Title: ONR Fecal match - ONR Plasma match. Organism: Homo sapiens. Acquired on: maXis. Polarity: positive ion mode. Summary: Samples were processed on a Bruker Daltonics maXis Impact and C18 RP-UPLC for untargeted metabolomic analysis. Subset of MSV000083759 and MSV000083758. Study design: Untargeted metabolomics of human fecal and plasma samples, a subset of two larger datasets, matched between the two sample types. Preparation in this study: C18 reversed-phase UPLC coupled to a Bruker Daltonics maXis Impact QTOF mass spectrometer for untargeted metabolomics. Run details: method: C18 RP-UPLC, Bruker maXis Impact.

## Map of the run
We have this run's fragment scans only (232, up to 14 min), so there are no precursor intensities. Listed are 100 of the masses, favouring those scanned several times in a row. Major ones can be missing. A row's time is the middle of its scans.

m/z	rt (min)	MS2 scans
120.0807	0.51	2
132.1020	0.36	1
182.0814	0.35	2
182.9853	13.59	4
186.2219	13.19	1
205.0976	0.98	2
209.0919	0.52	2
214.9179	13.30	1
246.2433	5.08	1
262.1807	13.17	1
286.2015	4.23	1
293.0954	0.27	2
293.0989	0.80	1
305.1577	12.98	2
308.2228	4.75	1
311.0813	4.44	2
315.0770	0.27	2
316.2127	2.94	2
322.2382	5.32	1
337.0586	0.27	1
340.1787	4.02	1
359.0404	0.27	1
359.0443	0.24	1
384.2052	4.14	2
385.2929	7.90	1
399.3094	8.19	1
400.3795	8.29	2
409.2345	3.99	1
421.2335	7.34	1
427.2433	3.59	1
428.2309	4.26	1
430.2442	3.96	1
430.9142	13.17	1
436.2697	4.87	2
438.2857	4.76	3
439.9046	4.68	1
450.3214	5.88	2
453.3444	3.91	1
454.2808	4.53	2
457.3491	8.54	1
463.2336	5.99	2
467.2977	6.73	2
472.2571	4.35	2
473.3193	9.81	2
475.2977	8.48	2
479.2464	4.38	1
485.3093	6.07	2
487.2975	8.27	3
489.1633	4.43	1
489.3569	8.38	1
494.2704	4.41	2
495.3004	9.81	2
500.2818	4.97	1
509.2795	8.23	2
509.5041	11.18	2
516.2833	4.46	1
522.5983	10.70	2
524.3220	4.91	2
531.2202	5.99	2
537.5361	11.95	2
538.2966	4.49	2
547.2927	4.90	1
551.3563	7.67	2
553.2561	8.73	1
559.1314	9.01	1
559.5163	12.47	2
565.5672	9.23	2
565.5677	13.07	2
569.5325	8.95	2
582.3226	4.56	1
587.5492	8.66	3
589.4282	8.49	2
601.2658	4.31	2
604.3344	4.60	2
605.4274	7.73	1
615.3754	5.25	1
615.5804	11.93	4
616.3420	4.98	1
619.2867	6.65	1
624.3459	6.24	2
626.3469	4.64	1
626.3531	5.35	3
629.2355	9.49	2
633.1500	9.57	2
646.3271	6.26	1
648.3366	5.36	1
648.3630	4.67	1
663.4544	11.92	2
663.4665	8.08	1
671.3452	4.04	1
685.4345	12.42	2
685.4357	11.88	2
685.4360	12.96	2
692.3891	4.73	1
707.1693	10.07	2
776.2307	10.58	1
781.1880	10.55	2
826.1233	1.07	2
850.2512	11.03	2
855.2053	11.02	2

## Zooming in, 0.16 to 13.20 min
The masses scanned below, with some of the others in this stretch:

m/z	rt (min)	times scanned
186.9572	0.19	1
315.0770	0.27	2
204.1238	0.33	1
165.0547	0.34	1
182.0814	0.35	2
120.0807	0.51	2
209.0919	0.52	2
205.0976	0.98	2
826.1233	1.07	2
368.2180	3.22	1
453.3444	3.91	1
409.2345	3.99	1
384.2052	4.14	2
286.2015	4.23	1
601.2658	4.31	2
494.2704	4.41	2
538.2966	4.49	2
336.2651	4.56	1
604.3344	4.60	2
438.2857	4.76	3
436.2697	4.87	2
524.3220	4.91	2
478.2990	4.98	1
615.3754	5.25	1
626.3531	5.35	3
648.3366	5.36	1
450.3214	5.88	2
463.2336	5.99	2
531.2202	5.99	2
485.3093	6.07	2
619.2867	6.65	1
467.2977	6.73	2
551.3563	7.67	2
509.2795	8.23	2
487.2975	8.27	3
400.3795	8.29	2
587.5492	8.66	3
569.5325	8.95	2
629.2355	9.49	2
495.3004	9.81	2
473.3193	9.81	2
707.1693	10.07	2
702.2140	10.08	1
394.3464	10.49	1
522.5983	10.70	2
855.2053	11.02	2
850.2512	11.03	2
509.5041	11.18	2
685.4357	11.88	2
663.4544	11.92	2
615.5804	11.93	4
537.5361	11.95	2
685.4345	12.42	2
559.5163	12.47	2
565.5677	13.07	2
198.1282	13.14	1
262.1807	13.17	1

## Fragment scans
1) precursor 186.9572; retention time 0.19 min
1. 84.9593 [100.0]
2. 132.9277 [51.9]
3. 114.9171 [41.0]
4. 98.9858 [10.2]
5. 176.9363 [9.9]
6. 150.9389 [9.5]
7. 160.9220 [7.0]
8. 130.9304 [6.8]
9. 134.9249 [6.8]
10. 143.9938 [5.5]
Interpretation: Likely inorganic or metal-containing ion. Estimated probability 0.80.

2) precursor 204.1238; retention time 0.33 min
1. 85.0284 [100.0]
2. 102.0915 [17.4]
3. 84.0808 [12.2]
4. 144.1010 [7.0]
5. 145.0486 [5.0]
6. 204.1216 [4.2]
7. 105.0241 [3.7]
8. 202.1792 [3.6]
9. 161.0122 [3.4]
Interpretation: [M]+ of C9H18NO4: Acetylcarnitine, CC(=O)OC(CC(=O)O)C[N+](C)(C)C. Estimated probability 0.93.
Annotated peaks: 204.1216 precursor | 145.0486 C6H9O4+ from *CC(CC(=O)O)OC(C)=O | 144.1010 C7H14NO2+ | 102.0915 C5H12NO+ | 85.0284 C4H5O2+ acylcarnitine marker | 84.0808 C5H10N+
Candidates for C9H18NO4 [M]+, with the chance of each: 0.93 Acetylcarnitine, CC(=O)OC(CC(=O)O)C[N+](C)(C)C | 0.07 something else

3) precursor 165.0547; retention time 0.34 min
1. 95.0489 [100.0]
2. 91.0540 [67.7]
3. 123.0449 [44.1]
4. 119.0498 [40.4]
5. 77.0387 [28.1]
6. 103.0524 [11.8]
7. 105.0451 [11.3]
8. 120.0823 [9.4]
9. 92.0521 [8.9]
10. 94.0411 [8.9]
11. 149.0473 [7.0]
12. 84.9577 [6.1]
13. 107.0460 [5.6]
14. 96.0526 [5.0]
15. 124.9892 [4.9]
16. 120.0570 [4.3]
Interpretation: Composition C9H9O3+; not identified further. Estimated probability 1.00.
Annotated peaks: 123.0449 C7H7O2+ | 119.0498 C8H7O+ | 95.0489 C6H7O+ | 91.0540 C7H7+ | 77.0387 C6H5+

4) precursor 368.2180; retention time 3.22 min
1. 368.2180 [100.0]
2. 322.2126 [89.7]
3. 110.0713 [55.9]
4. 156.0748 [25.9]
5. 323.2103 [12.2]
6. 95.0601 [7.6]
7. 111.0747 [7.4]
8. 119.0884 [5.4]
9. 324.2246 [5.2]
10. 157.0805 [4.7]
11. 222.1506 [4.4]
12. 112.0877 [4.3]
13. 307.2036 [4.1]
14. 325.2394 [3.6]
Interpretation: Ion C18H30N3O5+, likely [M+H]+ of C18H29N3O5; structure open. Estimated probability 0.92.
Annotated peaks: 368.2180 precursor | 322.2126 C17H28N3O3+ | 112.0877 C5H10N3+ | 110.0713 C5H8N3+ | 95.0601 C5H7N2+
Candidates for C18H29N3O5 [M+H]+, with the chance of each: 0.21 O=C(O)CCCCCCCCCCC(=O)NC(Cc1cnc[nH]1)C(=O)O (in silico) | 0.79 something else

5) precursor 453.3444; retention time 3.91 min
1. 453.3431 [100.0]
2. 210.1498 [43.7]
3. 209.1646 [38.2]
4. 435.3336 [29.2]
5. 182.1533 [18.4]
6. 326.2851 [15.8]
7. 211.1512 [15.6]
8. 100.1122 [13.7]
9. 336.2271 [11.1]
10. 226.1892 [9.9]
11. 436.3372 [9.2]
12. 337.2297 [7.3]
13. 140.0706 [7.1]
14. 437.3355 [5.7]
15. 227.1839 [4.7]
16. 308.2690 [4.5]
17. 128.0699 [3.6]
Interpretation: Composition C24H45N4O4+; not identified further. Estimated probability 0.99. Likely class: Lactams.
Annotated peaks: 453.3431 precursor | 435.3336 C24H43N4O3+ | 336.2271 C18H30N3O3+ | 326.2851 C23H36N+ | 308.2690 C18H34N3O+ | 210.1498 C12H20NO2+ | 209.1646 C12H21N2O+ | 182.1533 C11H20NO+ | 140.0706 C7H10NO2+ | 128.0699 C6H10NO2+ | 100.1122 C6H14N+

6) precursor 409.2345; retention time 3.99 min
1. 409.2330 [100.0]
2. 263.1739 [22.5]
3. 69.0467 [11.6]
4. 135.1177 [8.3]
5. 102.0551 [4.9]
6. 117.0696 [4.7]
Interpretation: Fragments with one fitting formula: 117.0696 C9H9+, 102.0551 C4H8NO2+. No formula scored well. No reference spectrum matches.

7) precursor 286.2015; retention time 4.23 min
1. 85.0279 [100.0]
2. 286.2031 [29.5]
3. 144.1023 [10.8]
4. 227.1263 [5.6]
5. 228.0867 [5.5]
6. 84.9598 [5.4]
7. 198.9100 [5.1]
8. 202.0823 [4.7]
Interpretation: Fragments are those of a acylcarnitine. Mass fits CAR 8:1, C15H27NO4, as [M+H]+.
Annotated peaks: 286.2031 precursor | 144.1023 C7H14NO2+ | 85.0279 C4H5O2+

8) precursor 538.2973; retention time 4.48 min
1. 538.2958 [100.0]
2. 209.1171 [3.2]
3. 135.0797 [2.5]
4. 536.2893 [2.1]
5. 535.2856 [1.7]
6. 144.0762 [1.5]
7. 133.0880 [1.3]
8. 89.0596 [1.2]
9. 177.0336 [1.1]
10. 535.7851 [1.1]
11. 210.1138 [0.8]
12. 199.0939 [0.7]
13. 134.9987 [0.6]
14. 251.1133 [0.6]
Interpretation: Fragments with one fitting formula: 144.0762 C5H10N3O2+, 89.0596 C4H9O2+. Often a marker: 89.0596 (polyethylene glycol unit); isomers are possible. No formula scored well. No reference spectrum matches.

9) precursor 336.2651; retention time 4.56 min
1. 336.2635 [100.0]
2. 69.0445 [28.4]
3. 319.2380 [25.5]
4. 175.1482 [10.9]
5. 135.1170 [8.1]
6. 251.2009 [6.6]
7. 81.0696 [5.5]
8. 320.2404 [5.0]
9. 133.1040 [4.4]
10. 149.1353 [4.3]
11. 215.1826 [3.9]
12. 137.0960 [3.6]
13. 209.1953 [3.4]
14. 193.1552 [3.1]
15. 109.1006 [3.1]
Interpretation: Composition C19H34N3O2+; not identified further. Estimated probability 0.90.
Annotated peaks: 336.2635 precursor | 319.2380 C19H31N2O2+ | 251.2009 C16H27O2+ | 175.1482 C13H19+ | 137.0960 C9H13O+ | 135.1170 C10H15+ | 109.1006 C8H13+ | 81.0696 C6H9+ | 69.0445 C3H5N2+

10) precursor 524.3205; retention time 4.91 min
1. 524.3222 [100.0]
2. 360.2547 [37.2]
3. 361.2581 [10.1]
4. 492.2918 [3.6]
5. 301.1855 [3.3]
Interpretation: Ion C28H46NO8+, likely [M+H]+ of C28H45NO8; structure open. Estimated probability 0.92.
Annotated peaks: 524.3222 precursor | 360.2547 C22H34NO3+

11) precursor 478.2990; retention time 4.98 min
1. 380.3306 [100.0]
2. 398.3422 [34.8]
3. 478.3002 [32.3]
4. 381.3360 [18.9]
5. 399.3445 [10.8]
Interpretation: Ion formula probably C27H44NO4S+. Estimated probability 0.63.
Annotated peaks: 478.3002 precursor | 398.3422 C27H44NO+ | 380.3306 C27H42N+

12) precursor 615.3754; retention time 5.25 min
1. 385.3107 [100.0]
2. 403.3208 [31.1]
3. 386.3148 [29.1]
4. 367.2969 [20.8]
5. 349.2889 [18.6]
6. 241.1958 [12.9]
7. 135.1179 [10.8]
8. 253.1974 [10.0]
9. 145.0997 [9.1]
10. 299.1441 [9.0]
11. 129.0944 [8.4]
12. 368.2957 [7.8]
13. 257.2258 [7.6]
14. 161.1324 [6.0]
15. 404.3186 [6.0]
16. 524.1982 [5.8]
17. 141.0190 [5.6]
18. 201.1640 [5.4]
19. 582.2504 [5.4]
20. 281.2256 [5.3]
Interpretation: Ion C32H55O11+, likely [M+H]+ of C32H54O11; structure open. Estimated probability 0.91. Likely class: Steroids and steroid derivatives.
Annotated peaks: 403.3208 C26H43O3+ | 385.3107 C26H41O2+ | 299.1441 C22H19O+ | 281.2256 C21H29+ | 257.2258 C19H29+ | 241.1958 C18H25+ | 201.1640 C15H21+ | 161.1324 C12H17+ | 141.0190 C6H5O4+

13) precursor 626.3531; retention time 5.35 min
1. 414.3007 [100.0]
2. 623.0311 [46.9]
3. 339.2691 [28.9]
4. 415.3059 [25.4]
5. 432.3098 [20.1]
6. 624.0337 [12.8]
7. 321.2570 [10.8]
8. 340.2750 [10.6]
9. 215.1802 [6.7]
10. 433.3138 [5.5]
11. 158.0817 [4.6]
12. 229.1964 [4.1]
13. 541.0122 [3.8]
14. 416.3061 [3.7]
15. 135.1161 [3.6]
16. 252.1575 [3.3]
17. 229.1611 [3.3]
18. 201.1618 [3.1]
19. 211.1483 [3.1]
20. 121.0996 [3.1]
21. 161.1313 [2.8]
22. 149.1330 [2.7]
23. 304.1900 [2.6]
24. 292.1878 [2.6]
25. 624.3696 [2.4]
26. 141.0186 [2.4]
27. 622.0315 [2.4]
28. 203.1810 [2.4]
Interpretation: Ion C32H52NO11+, likely [M+H]+ of C32H51NO11; structure open. Estimated probability 0.95. Likely class: Steroids and steroid derivatives.
Annotated peaks: 432.3098 C26H42NO4+ | 414.3007 C26H40NO3+ | 339.2691 C24H35O+ | 321.2570 C24H33+ | 215.1802 C16H23+ | 158.0817 C7H12NO3+
Candidates for C32H51NO11 [M+H]+, with the chance of each: 0.23 Glycochenodeoxycholic acid 3-glucuronide, CC(CCC(=O)NCC(=O)O)C1CCC2C3C(O)CC4CC(OC5OC(C(=O)O)C(O)C(O)C5O)CCC4(C)C3CCC12C | 0.08 CC(CCC(=O)NCC(=O)O)C1CCC2C3CCC4CC(OC5OC(C(=O)O)C(O)C(O)C5O)CCC4(C)C3CC(O)C12C (in silico) | 0.69 something else

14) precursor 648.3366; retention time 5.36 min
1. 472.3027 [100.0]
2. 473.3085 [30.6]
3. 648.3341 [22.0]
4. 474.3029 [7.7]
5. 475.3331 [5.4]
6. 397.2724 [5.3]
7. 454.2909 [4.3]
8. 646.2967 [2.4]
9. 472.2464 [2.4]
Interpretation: Elutes with scan 13, and the two masses fit one molecule, C32H51NO11, as [M+H]+ there and [M+Na]+ here. So this ion is probably C32H51NNaO11+.
Annotated peaks: 648.3341 precursor | 474.3029 C22H45NNaO8+ | 472.3027 C26H43NNaO5+ | 454.2909 C26H41NNaO4+
Candidates for C32H51NO11 [M+Na]+, with the chance of each: 0.14 Glycochenodeoxycholic acid 3-glucuronide, CC(CCC(=O)NCC(=O)O)C1CCC2C3C(O)CC4CC(OC5OC(C(=O)O)C(O)C(O)C5O)CCC4(C)C3CCC12C | 0.10 CC(CCC(=O)NCC(=O)O)C1CCC2C3CCC4CC(OC5OC(C(=O)O)C(O)C(O)C5O)CCC4(C)C3CC(O)C12C (in silico) | 0.76 something else

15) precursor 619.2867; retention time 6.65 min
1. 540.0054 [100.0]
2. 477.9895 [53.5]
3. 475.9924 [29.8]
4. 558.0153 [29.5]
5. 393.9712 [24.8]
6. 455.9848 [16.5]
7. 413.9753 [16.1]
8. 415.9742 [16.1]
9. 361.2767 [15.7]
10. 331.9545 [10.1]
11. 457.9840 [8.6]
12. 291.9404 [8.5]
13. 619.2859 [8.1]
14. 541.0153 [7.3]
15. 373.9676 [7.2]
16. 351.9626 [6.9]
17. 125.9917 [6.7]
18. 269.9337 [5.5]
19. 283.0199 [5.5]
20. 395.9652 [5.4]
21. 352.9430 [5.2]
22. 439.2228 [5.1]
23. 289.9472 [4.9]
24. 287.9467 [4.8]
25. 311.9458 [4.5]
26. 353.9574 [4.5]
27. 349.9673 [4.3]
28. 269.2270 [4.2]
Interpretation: Composition C27H49NaO12P+; not identified further. This ion alone may not settle the call. Some main peaks are unassigned, so the spectrum may be mixed.

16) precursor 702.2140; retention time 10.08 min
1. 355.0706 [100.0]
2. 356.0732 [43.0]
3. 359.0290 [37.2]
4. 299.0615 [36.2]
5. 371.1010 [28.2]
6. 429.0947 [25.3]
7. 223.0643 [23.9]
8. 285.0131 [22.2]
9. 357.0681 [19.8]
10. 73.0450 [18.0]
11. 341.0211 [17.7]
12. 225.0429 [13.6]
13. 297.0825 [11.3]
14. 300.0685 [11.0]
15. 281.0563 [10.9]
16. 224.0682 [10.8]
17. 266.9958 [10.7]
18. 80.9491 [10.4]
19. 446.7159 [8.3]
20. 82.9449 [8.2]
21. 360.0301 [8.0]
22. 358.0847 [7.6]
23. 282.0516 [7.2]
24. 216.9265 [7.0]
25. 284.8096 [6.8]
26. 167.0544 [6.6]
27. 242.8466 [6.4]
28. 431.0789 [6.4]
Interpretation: Likely siloxane background ion. Estimated probability 0.95.

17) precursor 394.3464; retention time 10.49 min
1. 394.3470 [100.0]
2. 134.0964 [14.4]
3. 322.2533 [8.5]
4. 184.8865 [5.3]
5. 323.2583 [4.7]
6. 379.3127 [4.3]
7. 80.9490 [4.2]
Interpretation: [M+H]+ of C28H43N; best candidate, uncertain: DODPA, CC(C)(C)CC(C)(C)c1ccc(Nc2ccc(C(C)(C)CC(C)(C)C)cc2)cc1. Estimated probability 0.55. Likely class: Benzene and substituted derivatives.
Annotated peaks: 394.3470 precursor | 322.2533 C23H32N+ | 134.0964 C9H12N+
Candidates for C28H43N [M+H]+, with the chance of each: 0.55 DODPA, CC(C)(C)CC(C)(C)c1ccc(Nc2ccc(C(C)(C)CC(C)(C)C)cc2)cc1 | 0.10 CCCCCC(C)(C)c1ccc(Nc2ccc(C(C)(C)CCCCC)cc2)cc1 | 0.35 something else

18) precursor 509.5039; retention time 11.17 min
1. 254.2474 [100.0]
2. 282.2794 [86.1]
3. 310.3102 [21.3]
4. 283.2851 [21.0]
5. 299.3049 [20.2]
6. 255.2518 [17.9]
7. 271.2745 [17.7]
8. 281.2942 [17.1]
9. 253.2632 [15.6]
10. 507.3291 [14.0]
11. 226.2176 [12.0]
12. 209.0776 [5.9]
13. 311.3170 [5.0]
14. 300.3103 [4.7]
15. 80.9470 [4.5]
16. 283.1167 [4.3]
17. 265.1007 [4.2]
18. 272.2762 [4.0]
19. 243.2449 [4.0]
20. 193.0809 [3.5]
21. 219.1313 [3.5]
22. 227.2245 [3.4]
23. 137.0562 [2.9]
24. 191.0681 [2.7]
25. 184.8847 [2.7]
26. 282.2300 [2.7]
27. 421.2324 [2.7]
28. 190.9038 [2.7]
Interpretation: Ion C32H65N2O2+, likely [M+H]+ of C32H64N2O2; structure open. Estimated probability 0.94.
Annotated peaks: 310.3102 C20H40NO+ | 299.3049 C18H39N2O+ | 282.2794 C18H36NO+ | 281.2942 C18H37N2+ | 271.2745 C16H35N2O+ | 254.2474 C16H32NO+ | 253.2632 C16H33N2+ | 226.2176 C14H28NO+
Candidates for C32H64N2O2 [M+H]+, with the chance of each: 0.50 N-[2-(tetradecanoylamino)ethyl]hexadecanamide, CCCCCCCCCCCCCCCC(=O)NCCNC(=O)CCCCCCCCCCCCC | 0.50 something else

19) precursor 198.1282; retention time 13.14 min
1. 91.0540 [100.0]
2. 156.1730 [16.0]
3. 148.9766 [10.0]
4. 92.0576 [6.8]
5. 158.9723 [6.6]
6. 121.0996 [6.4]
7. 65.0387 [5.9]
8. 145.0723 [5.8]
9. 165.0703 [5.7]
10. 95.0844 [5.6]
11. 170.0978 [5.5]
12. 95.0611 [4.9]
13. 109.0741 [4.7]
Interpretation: Ion formula probably C14H16N+. The call may need more than this one scan. Estimated probability 0.84.
Annotated peaks: 91.0540 C7H7+ | 65.0387 C5H5+

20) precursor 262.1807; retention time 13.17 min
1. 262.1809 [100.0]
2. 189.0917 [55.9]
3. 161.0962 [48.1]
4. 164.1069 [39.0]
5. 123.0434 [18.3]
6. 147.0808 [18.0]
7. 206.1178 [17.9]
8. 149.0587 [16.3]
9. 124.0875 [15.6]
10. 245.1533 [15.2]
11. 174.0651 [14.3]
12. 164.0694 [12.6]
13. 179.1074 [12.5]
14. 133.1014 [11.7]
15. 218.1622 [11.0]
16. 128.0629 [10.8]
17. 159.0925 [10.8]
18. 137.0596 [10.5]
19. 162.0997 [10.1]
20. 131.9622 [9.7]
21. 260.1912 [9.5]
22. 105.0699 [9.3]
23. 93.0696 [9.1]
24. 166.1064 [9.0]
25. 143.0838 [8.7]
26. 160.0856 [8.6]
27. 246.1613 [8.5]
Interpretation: Composition C16H24NO2+; not identified further. Estimated probability 0.99.
Annotated peaks: 262.1809 precursor | 246.1613 C16H22O2+• | 245.1533 C16H21O2+ | 206.1178 C12H16NO2+ | 189.0917 C12H13O2+ | 179.1074 C11H15O2+ | 164.1069 C10H14NO+ | 161.0962 C11H13O+ | 149.0587 C9H9O2+ | 147.0808 C10H11O+ | 137.0596 C8H9O2+ | 133.1014 C10H13+ | 128.0629 C10H8+• | 123.0434 C7H7O2+ | 105.0699 C8H9+ | 93.0696 C7H9+

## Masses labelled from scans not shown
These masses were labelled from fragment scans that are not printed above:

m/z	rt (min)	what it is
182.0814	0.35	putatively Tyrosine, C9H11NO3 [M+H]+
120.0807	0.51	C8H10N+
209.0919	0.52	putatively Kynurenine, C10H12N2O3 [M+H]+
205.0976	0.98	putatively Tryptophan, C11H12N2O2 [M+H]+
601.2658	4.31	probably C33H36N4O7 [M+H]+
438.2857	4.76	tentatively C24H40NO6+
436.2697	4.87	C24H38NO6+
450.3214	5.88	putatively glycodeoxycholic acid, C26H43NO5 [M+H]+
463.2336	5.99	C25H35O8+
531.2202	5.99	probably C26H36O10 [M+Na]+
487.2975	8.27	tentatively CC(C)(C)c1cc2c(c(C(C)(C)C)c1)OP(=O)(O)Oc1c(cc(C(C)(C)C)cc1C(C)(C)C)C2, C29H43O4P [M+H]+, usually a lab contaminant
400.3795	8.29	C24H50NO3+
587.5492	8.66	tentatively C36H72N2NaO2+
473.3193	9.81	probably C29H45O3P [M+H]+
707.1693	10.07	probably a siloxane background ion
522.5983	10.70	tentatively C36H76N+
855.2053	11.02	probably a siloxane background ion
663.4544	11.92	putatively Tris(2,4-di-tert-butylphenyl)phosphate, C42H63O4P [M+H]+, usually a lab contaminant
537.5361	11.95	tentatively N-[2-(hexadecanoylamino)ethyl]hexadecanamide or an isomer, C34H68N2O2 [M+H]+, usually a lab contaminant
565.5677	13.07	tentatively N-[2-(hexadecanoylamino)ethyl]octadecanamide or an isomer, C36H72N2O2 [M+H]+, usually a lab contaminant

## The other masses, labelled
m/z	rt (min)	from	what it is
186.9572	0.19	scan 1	probably an inorganic or metal-containing ion
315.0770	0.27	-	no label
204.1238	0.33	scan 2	Acetylcarnitine, C9H18NO4 [M]+
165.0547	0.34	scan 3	C9H9O3+
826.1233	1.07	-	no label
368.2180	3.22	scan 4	probably C18H29N3O5 [M+H]+
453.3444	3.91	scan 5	C24H45N4O4+
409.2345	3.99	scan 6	no label
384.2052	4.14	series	probably a PEG-type polymer or detergent, in a series with steps of C2H4O
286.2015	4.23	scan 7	CAR 8:1, C15H27NO4 [M+H]+
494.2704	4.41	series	probably a PEG-type polymer or detergent, in a series with steps of C2H4O
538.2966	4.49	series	probably a PEG-type polymer or detergent, in a series with steps of C2H4O
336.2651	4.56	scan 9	C19H34N3O2+
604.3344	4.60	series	probably a PEG-type polymer or detergent, in a series with steps of C2H4O
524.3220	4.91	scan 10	probably C28H45NO8 [M+H]+
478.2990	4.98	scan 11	tentatively C27H44NO4S+
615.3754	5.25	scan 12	probably C32H54O11 [M+H]+
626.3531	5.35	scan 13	probably C32H51NO11 [M+H]+
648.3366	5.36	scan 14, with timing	probably [M+Na]+ of the molecule that gives 626.3531 (C32H51NO11)
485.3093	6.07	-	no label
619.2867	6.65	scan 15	probably C27H49NaO12P+ (the spectrum may be mixed)
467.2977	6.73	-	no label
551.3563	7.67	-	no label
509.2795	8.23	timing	probably [M+Na]+ of the molecule that gives 487.2975 (C29H43O4P), usually a lab contaminant
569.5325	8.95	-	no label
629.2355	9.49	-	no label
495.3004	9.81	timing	probably [M+Na]+ of the molecule that gives 473.3193 (C29H45O3P)
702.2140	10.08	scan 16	probably a siloxane background ion
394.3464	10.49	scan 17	tentatively DODPA, C28H43N [M+H]+, usually a lab contaminant
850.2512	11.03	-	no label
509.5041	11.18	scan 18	probably C32H64N2O2 [M+H]+
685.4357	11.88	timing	probably [M+Na]+ of the molecule that gives 663.4544 (putatively Tris(2,4-di-tert-butylphenyl)phosphate), usually a lab contaminant
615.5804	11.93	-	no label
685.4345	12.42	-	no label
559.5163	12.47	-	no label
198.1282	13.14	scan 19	tentatively C14H16N+
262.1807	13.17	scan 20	C16H24NO2+

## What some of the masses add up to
- At 5.35 min, 2 masses probably come from one molecule, C32H51NO11: 626.3531 [M+H]+ and 648.3366 [M+Na]+.
- At 8.27 min, 2 masses probably come from one molecule, tentatively CC(C)(C)c1cc2c(c(C(C)(C)C)c1)OP(=O)(O)Oc1c(cc(C(C)(C)C)cc1C(C)(C)C)C2 (C29H43O4P), usually a lab contaminant: 487.2975 [M+H]+ and 509.2795 [M+Na]+.
- At 9.81 min, 2 masses probably come from one molecule, C29H45O3P: 473.3193 [M+H]+ and 495.3004 [M+Na]+.
- At 11.92 min, 2 masses probably come from one molecule, putatively Tris(2,4-di-tert-butylphenyl)phosphate (C42H63O4P), usually a lab contaminant: 663.4544 [M+H]+ and 685.4357 [M+Na]+.